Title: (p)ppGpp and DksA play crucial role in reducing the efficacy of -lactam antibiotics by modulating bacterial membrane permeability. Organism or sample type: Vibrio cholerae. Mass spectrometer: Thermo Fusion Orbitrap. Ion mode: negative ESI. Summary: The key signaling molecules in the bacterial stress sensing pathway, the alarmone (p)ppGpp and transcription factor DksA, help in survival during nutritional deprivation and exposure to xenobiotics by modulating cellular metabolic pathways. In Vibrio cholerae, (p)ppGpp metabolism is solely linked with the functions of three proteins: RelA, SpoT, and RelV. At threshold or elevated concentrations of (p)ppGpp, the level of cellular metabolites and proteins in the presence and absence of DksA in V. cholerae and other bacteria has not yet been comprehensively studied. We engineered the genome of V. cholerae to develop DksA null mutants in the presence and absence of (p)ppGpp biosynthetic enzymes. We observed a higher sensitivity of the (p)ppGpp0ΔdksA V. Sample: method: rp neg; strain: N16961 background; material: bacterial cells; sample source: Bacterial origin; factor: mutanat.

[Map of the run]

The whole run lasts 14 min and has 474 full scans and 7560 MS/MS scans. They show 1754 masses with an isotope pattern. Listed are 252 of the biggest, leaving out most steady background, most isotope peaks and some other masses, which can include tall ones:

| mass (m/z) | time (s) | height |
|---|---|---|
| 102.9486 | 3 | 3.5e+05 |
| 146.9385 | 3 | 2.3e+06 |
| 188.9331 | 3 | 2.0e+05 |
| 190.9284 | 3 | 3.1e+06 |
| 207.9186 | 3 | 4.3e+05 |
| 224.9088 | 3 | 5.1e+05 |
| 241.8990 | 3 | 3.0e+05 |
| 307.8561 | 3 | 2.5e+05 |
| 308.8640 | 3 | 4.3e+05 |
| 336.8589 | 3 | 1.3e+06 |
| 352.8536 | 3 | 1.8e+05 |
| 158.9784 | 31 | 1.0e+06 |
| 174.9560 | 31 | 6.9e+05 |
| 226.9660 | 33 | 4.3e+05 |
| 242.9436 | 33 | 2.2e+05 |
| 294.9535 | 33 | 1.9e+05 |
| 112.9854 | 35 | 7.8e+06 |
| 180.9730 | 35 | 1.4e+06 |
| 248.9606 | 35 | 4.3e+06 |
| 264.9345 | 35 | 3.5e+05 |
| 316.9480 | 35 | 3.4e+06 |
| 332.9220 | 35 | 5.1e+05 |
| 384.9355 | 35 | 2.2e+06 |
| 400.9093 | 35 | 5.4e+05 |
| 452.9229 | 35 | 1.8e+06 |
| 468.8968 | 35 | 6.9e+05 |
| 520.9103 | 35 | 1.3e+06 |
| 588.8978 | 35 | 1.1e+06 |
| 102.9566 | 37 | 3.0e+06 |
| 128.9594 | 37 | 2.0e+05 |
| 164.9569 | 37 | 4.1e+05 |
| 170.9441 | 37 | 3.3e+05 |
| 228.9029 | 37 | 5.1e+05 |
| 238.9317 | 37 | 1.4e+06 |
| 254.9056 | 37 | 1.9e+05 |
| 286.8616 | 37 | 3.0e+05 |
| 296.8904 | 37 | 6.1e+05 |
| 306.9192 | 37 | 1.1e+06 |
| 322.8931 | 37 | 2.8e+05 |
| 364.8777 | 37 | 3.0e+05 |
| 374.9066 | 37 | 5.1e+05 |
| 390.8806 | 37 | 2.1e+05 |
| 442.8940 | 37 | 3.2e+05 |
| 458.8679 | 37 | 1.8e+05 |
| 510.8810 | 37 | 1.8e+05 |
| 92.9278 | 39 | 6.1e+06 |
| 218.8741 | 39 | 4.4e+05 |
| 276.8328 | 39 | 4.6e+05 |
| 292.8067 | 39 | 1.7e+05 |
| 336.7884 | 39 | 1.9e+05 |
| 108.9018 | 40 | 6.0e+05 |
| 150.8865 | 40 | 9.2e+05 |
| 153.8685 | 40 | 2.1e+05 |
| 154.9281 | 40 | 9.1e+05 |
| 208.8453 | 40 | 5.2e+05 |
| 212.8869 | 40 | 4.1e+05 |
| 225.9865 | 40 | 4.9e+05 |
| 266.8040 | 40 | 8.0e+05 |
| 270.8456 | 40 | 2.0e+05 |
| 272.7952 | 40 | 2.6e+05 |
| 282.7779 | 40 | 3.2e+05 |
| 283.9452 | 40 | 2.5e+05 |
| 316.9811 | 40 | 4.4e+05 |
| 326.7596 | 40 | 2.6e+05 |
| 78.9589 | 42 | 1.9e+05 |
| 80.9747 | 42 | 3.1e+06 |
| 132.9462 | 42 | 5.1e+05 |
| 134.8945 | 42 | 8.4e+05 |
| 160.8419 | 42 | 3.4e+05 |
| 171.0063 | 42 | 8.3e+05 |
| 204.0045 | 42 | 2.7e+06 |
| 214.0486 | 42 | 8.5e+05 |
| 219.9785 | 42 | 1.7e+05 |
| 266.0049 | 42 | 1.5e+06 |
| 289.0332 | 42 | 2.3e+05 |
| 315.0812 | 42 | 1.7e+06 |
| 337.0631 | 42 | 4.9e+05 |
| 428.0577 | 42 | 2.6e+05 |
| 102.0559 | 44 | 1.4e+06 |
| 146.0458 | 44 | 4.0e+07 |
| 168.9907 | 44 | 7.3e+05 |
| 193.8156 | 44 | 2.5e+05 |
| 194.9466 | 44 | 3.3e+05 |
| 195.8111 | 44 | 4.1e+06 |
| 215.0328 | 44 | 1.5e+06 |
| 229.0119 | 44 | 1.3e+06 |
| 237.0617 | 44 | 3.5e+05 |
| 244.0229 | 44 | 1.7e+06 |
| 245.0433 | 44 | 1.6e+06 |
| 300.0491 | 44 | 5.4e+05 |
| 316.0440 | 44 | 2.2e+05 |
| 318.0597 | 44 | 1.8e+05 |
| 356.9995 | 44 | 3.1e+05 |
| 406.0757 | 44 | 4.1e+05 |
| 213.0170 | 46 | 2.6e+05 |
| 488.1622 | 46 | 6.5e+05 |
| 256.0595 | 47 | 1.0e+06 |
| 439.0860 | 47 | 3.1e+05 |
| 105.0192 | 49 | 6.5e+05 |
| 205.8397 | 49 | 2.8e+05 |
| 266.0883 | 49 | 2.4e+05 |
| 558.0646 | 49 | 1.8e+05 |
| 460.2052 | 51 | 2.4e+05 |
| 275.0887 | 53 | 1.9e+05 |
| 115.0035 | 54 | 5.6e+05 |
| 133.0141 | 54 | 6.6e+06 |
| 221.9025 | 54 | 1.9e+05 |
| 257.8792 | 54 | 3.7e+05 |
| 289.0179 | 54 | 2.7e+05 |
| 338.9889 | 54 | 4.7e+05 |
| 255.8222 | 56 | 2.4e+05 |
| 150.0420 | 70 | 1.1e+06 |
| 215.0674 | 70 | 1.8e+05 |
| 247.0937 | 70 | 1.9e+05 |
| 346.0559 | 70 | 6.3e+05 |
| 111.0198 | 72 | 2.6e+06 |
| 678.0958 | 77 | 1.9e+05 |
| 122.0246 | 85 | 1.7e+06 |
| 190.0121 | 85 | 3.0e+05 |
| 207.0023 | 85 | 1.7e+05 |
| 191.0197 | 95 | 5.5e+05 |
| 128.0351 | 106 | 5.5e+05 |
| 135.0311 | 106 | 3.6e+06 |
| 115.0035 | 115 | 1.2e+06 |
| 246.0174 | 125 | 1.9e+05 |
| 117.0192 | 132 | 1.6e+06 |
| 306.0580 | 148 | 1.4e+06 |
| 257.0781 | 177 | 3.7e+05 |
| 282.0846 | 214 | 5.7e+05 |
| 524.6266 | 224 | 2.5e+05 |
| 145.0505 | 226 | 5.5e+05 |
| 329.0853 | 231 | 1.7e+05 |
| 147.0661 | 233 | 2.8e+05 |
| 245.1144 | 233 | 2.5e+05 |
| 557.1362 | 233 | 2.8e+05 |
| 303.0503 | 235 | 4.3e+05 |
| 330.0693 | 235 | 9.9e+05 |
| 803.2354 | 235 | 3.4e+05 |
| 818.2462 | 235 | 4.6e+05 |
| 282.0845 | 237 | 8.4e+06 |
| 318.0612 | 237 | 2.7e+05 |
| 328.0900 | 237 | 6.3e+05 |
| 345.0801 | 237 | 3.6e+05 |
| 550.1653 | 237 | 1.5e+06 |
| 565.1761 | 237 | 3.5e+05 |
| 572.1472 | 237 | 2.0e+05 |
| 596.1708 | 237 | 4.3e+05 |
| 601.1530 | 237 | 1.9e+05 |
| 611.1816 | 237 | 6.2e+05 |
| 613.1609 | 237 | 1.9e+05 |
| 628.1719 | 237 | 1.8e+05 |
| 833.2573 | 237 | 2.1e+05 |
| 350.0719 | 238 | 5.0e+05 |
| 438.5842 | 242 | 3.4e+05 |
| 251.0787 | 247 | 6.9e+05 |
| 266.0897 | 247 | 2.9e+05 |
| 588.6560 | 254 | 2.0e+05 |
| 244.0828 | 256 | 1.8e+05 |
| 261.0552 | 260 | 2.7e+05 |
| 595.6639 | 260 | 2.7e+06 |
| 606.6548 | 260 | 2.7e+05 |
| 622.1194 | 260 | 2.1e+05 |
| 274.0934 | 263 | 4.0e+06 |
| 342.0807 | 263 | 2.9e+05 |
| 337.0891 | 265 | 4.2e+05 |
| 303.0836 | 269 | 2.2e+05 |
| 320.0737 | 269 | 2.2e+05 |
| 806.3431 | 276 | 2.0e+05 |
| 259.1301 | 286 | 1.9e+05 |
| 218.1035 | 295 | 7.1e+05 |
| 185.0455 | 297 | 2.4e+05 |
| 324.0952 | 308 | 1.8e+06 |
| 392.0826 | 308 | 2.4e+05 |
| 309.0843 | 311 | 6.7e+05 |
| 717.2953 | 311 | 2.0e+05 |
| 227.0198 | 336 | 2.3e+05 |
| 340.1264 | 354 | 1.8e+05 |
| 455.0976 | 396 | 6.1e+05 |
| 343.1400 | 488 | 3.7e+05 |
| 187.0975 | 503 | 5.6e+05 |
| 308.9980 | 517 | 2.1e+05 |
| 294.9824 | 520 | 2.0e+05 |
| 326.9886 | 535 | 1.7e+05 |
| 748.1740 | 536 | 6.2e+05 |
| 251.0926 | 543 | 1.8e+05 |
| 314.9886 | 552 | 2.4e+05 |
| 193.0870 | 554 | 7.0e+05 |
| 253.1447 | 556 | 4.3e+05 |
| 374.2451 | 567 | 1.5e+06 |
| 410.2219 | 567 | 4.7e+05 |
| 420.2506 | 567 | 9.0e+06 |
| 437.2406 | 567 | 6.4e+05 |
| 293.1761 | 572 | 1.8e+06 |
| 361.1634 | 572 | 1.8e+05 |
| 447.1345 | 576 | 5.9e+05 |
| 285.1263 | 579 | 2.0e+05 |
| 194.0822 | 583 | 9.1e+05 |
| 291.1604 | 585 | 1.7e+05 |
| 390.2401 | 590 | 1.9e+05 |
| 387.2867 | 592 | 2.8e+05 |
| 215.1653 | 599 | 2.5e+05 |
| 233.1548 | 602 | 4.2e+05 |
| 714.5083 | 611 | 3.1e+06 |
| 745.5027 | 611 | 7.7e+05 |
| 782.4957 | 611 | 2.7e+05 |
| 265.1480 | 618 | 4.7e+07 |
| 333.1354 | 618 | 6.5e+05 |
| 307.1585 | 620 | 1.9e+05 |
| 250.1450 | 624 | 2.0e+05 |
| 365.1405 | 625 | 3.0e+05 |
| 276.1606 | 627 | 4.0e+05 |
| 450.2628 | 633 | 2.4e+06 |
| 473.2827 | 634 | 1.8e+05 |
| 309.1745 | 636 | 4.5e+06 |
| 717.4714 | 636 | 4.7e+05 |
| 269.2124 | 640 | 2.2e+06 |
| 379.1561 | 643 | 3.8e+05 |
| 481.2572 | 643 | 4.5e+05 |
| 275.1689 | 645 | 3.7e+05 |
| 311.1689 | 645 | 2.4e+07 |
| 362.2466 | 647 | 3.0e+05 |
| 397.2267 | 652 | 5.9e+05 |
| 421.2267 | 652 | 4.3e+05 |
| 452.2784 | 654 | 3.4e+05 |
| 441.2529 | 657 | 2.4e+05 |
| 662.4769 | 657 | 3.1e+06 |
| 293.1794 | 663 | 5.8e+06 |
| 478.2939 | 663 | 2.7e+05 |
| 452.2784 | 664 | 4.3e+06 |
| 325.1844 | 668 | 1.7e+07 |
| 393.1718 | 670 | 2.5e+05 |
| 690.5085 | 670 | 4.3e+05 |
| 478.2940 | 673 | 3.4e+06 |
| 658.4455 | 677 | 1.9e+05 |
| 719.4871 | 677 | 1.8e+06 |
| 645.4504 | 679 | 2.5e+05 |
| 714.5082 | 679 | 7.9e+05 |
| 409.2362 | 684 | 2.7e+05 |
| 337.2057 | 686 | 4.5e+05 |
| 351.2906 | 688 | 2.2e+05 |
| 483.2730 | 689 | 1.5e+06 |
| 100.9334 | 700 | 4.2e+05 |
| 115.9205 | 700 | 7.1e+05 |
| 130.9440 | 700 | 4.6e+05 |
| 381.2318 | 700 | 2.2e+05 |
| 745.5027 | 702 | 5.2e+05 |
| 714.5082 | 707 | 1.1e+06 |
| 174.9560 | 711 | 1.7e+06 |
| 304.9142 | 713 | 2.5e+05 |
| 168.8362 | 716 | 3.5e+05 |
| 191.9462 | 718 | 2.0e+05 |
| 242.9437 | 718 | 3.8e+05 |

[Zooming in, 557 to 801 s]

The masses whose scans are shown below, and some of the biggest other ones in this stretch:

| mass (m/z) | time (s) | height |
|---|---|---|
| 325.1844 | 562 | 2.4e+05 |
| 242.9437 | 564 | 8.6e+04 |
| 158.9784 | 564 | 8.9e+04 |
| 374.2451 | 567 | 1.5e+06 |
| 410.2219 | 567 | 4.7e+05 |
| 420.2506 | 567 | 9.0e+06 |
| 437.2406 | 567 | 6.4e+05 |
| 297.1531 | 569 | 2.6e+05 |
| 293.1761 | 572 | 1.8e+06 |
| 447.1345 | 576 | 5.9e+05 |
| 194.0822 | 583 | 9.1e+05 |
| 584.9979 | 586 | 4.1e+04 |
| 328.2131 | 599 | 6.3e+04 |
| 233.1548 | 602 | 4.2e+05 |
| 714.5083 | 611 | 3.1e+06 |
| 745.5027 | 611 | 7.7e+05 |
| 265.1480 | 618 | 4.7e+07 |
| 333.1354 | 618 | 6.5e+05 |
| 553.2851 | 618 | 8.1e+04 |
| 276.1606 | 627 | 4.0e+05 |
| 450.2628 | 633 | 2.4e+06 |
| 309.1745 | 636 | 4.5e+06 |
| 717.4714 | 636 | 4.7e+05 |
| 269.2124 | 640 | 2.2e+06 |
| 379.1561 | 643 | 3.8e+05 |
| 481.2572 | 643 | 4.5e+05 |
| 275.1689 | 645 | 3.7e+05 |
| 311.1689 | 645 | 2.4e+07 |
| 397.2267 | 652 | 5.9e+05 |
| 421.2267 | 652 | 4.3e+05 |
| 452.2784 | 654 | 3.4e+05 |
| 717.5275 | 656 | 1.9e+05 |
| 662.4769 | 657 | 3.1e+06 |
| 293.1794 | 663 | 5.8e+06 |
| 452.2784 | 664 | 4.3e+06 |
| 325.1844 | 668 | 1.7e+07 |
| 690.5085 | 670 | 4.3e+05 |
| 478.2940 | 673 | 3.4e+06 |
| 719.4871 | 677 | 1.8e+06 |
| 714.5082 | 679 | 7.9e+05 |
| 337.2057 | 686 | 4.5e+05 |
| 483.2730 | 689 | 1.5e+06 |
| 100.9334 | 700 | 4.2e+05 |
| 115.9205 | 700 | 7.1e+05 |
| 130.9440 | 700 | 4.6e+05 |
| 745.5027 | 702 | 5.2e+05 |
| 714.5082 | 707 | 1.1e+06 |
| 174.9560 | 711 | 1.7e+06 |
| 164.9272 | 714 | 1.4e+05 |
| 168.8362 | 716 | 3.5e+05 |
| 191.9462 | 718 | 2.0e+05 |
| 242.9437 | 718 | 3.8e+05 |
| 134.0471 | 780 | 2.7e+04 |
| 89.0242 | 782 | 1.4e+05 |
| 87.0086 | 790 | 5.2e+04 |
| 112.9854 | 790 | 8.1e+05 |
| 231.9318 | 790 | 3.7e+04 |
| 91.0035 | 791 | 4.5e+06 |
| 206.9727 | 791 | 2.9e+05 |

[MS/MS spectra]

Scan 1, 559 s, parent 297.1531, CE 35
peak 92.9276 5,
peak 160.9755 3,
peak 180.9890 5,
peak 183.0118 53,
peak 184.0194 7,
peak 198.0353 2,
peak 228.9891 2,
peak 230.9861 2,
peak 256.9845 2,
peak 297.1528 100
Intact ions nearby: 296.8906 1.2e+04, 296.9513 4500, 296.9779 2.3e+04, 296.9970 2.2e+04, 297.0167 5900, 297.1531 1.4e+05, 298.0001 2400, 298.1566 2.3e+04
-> Tentative composition C16H25O3S-. A better scan would help confirm this. Estimated probability 0.70.
Ranked candidates for C16H26O3S [M-H]-:
4-decan-3-ylbenzenesulfonic acid, CCCCCCCC(CC)c1ccc(S(=O)(=O)O)cc1 (0.08)
C10-LAS, CCCCCCC(CCC)c1ccc(S(=O)(=O)O)cc1 (0.03)
something else (0.89)
Peak formulas, by exact mass:
297.1528 C16H25O3S- (precursor)
184.0194 C8H8O3S-•
183.0118 C8H7O3S- (C8H18 lost)

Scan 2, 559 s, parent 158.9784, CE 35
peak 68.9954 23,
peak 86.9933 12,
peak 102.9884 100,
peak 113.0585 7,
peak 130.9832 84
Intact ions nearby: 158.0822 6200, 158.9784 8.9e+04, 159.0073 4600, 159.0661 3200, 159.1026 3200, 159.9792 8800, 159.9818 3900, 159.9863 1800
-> Likely magnesium adduct ion: MgC3H3O6-. Estimated probability 0.86.

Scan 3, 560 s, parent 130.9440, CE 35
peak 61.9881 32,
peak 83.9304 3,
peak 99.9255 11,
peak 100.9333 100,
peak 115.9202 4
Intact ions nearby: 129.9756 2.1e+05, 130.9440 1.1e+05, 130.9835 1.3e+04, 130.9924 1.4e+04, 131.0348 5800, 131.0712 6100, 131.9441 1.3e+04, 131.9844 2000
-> Reads as inorganic or metal-containing ion. Estimated probability 0.80.

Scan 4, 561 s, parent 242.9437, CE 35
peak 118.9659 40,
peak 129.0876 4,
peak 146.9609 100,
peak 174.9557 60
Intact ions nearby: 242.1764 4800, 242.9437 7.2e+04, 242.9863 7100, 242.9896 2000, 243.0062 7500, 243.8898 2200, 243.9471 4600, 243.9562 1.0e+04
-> Reads as inorganic or metal-containing ion. A better scan would help confirm this. Estimated probability 0.78.

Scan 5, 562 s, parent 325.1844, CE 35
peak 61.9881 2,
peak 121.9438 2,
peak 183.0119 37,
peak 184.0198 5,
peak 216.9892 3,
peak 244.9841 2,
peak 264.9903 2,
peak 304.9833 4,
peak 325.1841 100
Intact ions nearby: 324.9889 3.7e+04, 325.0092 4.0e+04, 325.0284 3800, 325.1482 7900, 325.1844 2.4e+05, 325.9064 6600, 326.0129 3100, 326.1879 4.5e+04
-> [M-H]- of C18H30O3S; a weak lead is 4-dodecan-6-ylbenzenesulfonic acid, CCCCCCC(CCCCC)c1ccc(S(=O)(=O)O)cc1 or something close to it. Estimated probability 0.51. Likely class: Benzene and substituted derivatives. A better scan would help confirm this.
Peak formulas, by exact mass:
325.1841 C18H29O3S- (precursor)
184.0198 C8H8O3S-•
183.0119 C8H7O3S- (C10H22 lost)

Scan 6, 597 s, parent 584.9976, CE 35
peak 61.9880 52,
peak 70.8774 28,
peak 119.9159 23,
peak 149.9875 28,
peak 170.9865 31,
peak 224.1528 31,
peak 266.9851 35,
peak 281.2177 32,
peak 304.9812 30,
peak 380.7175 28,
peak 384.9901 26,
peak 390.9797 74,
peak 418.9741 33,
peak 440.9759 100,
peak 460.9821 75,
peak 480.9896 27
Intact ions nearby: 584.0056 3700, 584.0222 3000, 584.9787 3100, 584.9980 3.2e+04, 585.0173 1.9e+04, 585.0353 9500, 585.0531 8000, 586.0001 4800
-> Reads as inorganic or metal-containing ion. Estimated probability 0.65. The spectrum may be mixed.

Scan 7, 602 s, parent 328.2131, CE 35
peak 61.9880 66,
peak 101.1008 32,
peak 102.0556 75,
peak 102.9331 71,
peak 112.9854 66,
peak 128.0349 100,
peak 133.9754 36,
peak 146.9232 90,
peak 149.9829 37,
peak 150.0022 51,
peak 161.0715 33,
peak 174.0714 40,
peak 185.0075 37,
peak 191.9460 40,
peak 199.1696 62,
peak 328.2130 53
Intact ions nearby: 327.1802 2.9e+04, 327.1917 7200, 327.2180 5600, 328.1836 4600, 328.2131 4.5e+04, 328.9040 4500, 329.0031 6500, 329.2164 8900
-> Composition C17H30NO5-; not identified further. Some main peaks are unassigned, so the spectrum may be mixed.

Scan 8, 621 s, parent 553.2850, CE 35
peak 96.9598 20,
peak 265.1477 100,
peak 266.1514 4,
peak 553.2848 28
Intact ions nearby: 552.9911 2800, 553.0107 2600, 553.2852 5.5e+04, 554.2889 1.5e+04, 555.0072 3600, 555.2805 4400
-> Tentative composition C24H50NaO8S2-. This ion alone may not settle the call. Estimated probability 0.89.
Peak formulas, by exact mass:
553.2848 C24H50NaO8S2- (precursor)
265.1477 C12H25O4S-
96.9598 HO4S-

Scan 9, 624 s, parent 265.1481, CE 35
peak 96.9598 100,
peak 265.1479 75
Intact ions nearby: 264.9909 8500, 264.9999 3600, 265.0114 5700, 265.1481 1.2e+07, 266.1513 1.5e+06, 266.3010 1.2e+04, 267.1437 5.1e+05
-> [M-H]- of C12H26O4S: Dodecyl sulfate, CCCCCCCCCCCCOS(=O)(=O)O, or an isomer much like it. Estimated probability 0.91. Likely class: Organic sulfuric acids and derivatives.
Peak formulas, by exact mass:
265.1479 C12H25O4S- (precursor)
96.9598 HO4S- (C12H24 lost)

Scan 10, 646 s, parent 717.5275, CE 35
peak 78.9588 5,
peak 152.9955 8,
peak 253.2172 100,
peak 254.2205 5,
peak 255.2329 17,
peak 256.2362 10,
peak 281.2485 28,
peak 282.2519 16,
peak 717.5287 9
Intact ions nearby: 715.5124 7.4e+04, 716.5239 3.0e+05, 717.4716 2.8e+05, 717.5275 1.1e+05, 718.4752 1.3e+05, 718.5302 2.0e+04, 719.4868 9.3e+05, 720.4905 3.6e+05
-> A weak lead: PE 34:1, C39H76NO8P, [M-H]-. The selected precursor is its M+1 isotope peak. Estimated probability 0.51. The spectrum may be mixed.

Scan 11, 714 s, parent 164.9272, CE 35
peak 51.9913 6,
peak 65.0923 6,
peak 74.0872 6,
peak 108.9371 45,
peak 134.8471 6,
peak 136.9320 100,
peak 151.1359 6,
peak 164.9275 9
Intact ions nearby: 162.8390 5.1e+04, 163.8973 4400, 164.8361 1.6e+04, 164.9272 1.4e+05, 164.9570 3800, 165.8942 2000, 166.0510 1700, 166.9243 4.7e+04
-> Reads as inorganic or metal-containing ion. A better scan would help confirm this. Estimated probability 0.78.

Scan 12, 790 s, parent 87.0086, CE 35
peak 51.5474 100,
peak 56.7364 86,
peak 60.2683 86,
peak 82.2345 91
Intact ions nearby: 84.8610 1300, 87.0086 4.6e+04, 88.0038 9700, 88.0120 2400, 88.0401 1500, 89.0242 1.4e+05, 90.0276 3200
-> Composition C3H3O3-; not identified further. Possibly formed in the source. Some main peaks are unassigned, so the spectrum may be mixed.

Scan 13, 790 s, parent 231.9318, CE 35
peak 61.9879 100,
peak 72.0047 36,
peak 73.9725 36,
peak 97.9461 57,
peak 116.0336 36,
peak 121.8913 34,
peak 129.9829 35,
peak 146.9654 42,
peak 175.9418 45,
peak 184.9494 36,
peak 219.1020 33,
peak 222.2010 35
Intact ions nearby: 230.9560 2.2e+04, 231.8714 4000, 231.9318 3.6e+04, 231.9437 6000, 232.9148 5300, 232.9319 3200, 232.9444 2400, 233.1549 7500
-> Reads as inorganic or metal-containing ion. A better scan would help confirm this. Estimated probability 0.78.

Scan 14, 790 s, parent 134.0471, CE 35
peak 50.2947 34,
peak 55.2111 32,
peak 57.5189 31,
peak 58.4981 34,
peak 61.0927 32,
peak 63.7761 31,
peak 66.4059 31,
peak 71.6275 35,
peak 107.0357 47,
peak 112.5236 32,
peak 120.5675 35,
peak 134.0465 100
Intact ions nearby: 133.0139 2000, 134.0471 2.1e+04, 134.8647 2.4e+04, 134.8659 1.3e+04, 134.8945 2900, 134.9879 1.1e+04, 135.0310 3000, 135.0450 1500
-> Tentative composition C5H4N5-. A better scan would help confirm this. Some main peaks are unassigned, so the spectrum may be mixed.

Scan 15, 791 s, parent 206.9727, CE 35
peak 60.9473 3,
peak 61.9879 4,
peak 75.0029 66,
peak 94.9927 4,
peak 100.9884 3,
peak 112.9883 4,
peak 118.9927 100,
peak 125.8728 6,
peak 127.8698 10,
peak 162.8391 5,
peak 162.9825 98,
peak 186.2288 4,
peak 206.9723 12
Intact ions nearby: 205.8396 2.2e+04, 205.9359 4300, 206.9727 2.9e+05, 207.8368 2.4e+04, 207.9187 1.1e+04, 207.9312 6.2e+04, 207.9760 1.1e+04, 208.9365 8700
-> Reads as inorganic or metal-containing ion. A better scan would help confirm this. Estimated probability 0.78.

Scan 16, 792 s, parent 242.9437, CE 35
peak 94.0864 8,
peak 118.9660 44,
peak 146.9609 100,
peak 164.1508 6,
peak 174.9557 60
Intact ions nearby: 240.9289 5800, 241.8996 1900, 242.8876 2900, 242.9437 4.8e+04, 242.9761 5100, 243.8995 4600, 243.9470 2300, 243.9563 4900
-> Reads as inorganic or metal-containing ion. A better scan would help confirm this. Estimated probability 0.78.

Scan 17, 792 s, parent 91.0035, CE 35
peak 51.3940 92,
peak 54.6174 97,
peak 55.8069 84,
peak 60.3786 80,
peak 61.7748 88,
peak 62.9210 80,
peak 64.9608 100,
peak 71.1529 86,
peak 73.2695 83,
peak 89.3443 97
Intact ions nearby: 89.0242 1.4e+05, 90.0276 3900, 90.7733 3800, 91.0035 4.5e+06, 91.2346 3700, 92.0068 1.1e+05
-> Reads as inorganic or metal-containing ion. A better scan would help confirm this. Estimated probability 0.78.

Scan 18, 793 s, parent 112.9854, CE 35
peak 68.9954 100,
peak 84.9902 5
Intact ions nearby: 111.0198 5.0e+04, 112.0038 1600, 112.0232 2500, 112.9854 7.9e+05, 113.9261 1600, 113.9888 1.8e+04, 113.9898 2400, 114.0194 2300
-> Tentatively Trifluoroacetic acid, O=C(O)C(F)(F)F (C2HF3O2, [M-H]-). Estimated probability 0.60. Likely class: Carboxylic acids and derivatives.
Ranked candidates for C2HF3O2 [M-H]-:
Trifluoroacetic acid, O=C(O)C(F)(F)F (0.60)
something else (0.40)
Peak formulas, by exact mass:
84.9902 CF3O- (CO lost)
68.9954 CF3- (CO2 lost)

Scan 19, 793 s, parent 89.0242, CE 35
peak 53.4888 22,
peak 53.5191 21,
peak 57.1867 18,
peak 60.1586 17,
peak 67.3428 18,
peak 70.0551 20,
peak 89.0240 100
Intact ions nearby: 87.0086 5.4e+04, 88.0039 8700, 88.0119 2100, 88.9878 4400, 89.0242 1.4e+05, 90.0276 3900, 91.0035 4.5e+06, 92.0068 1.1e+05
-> Composition C3H5O3-; not identified further. A better scan would help confirm this. Some main peaks are unassigned, so the spectrum may be mixed.

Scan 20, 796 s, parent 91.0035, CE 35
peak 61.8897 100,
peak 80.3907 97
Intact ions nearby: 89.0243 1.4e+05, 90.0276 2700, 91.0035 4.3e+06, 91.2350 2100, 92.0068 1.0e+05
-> Reads as inorganic or metal-containing ion. A better scan would help confirm this. Estimated probability 0.78.

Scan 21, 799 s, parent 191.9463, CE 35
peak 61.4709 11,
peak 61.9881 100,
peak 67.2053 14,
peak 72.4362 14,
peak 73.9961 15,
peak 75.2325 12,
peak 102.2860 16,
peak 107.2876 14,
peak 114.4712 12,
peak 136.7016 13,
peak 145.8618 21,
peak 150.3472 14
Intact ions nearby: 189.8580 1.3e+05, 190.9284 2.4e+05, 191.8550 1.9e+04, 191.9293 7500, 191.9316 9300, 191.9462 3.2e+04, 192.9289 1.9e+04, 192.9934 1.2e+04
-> Reads as inorganic or metal-containing ion. A better scan would help confirm this. Estimated probability 0.78. The spectrum may be mixed.

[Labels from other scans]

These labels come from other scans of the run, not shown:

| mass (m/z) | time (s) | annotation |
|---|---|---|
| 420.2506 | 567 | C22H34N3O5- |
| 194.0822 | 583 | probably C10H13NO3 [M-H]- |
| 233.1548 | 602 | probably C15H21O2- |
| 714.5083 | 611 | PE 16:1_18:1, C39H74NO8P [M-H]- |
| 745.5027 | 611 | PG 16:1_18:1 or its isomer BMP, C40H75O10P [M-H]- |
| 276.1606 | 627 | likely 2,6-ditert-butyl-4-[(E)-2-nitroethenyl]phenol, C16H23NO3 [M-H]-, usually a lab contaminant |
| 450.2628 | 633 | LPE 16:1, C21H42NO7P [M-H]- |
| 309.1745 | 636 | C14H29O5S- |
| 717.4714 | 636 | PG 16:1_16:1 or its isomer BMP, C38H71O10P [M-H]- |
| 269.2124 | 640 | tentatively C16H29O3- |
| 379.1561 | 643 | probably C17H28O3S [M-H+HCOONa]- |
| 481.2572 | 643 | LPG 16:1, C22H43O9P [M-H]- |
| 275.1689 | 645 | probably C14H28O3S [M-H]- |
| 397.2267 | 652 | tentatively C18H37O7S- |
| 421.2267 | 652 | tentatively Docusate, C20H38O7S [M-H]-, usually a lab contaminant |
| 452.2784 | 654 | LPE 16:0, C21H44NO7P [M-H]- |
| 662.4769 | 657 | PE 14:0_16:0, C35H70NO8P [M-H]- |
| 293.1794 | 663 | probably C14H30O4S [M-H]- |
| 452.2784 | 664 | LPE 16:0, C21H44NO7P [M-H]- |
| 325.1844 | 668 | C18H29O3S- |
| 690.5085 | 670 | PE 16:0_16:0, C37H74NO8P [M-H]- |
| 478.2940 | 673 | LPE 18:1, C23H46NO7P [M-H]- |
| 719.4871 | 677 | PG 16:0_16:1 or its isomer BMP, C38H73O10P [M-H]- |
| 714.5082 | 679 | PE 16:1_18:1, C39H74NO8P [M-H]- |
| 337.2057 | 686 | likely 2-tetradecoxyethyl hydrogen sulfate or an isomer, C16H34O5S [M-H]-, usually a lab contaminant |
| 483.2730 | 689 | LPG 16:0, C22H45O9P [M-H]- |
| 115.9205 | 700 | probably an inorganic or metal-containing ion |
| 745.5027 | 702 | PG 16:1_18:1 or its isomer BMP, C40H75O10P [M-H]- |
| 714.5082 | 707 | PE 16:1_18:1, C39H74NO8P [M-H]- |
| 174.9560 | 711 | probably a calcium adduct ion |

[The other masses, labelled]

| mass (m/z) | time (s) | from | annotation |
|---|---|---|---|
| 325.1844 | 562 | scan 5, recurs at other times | tentatively 4-dodecan-6-ylbenzenesulfonic acid or an isomer, C18H30O3S [M-H]-, usually a lab contaminant (perhaps background, or a peak's tail) |
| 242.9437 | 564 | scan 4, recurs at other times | probably an inorganic or metal-containing ion (perhaps background, or a peak's tail) |
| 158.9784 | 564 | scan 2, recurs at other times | probably a magnesium adduct ion (perhaps background, or a peak's tail) |
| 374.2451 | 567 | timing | probably [M-H]- of the molecule that gives 420.2506 (C21H33N3O3) |
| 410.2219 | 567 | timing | probably [M+Cl]- of the molecule that gives 420.2506 (C21H33N3O3) |
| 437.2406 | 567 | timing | probably [M+NO3]- of the molecule that gives 420.2506 (C21H33N3O3) |
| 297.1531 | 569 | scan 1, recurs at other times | tentatively C16H25O3S- (perhaps background, or a peak's tail) |
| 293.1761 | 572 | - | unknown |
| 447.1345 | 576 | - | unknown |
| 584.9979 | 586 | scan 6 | probably an inorganic or metal-containing ion |
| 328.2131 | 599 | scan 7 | probably C17H30NO5- (the spectrum may be mixed) |
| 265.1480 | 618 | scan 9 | Dodecyl sulfate or an isomer, C12H26O4S [M-H]-, usually a lab contaminant |
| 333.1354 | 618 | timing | probably [M-H+HCOONa]- of the molecule that gives 265.1480 (Dodecyl sulfate or an isomer), usually a lab contaminant |
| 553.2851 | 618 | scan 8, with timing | probably [2M+Na-2H]- of the molecule that gives 265.1480 (Dodecyl sulfate or an isomer), usually a lab contaminant |
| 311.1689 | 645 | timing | probably [M-H]- of the molecule that gives 379.1561 (C17H28O3S) |
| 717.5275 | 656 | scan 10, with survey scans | probably an isotope peak of 716.5240 |
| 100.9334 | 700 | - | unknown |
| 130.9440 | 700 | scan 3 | probably an inorganic or metal-containing ion |
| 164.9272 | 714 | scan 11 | probably an inorganic or metal-containing ion |
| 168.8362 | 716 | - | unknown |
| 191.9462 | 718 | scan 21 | probably an inorganic or metal-containing ion |
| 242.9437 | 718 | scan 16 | probably an inorganic or metal-containing ion |
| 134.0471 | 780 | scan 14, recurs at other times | tentatively C5H4N5- (the spectrum may be mixed) (perhaps background, or a peak's tail) |
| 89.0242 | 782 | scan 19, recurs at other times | probably C3H5O3- (the spectrum may be mixed) (perhaps background, or a peak's tail) |
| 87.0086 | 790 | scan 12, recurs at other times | probably C3H3O3- (the spectrum may be mixed) (perhaps background, or a peak's tail) |
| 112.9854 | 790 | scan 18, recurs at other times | tentatively Trifluoroacetic acid, C2HF3O2 [M-H]-, usually a lab contaminant (perhaps background, or a peak's tail) |
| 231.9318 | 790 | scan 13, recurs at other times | probably an inorganic or metal-containing ion (perhaps background, or a peak's tail) |
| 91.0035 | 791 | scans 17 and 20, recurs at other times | probably an inorganic or metal-containing ion (perhaps background, or a peak's tail) |
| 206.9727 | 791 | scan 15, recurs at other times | probably an inorganic or metal-containing ion (perhaps background, or a peak's tail) |

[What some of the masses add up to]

- At 567 s, 4 masses probably come from one molecule, C21H33N3O3: 420.2506 [M+HCOO]-, 374.2451 [M-H]-, 410.2219 [M+Cl]- and 437.2406 [M+NO3]-.
- At 618 s, 3 masses probably come from one molecule, Dodecyl sulfate or an isomer (C12H26O4S), usually a lab contaminant: 265.1480 [M-H]-, 333.1354 [M-H+HCOONa]- and 553.2851 [2M+Na-2H]-.
- At 643 s, 2 masses probably come from one molecule, C17H28O3S: 379.1561 [M-H+HCOONa]- and 311.1689 [M-H]-.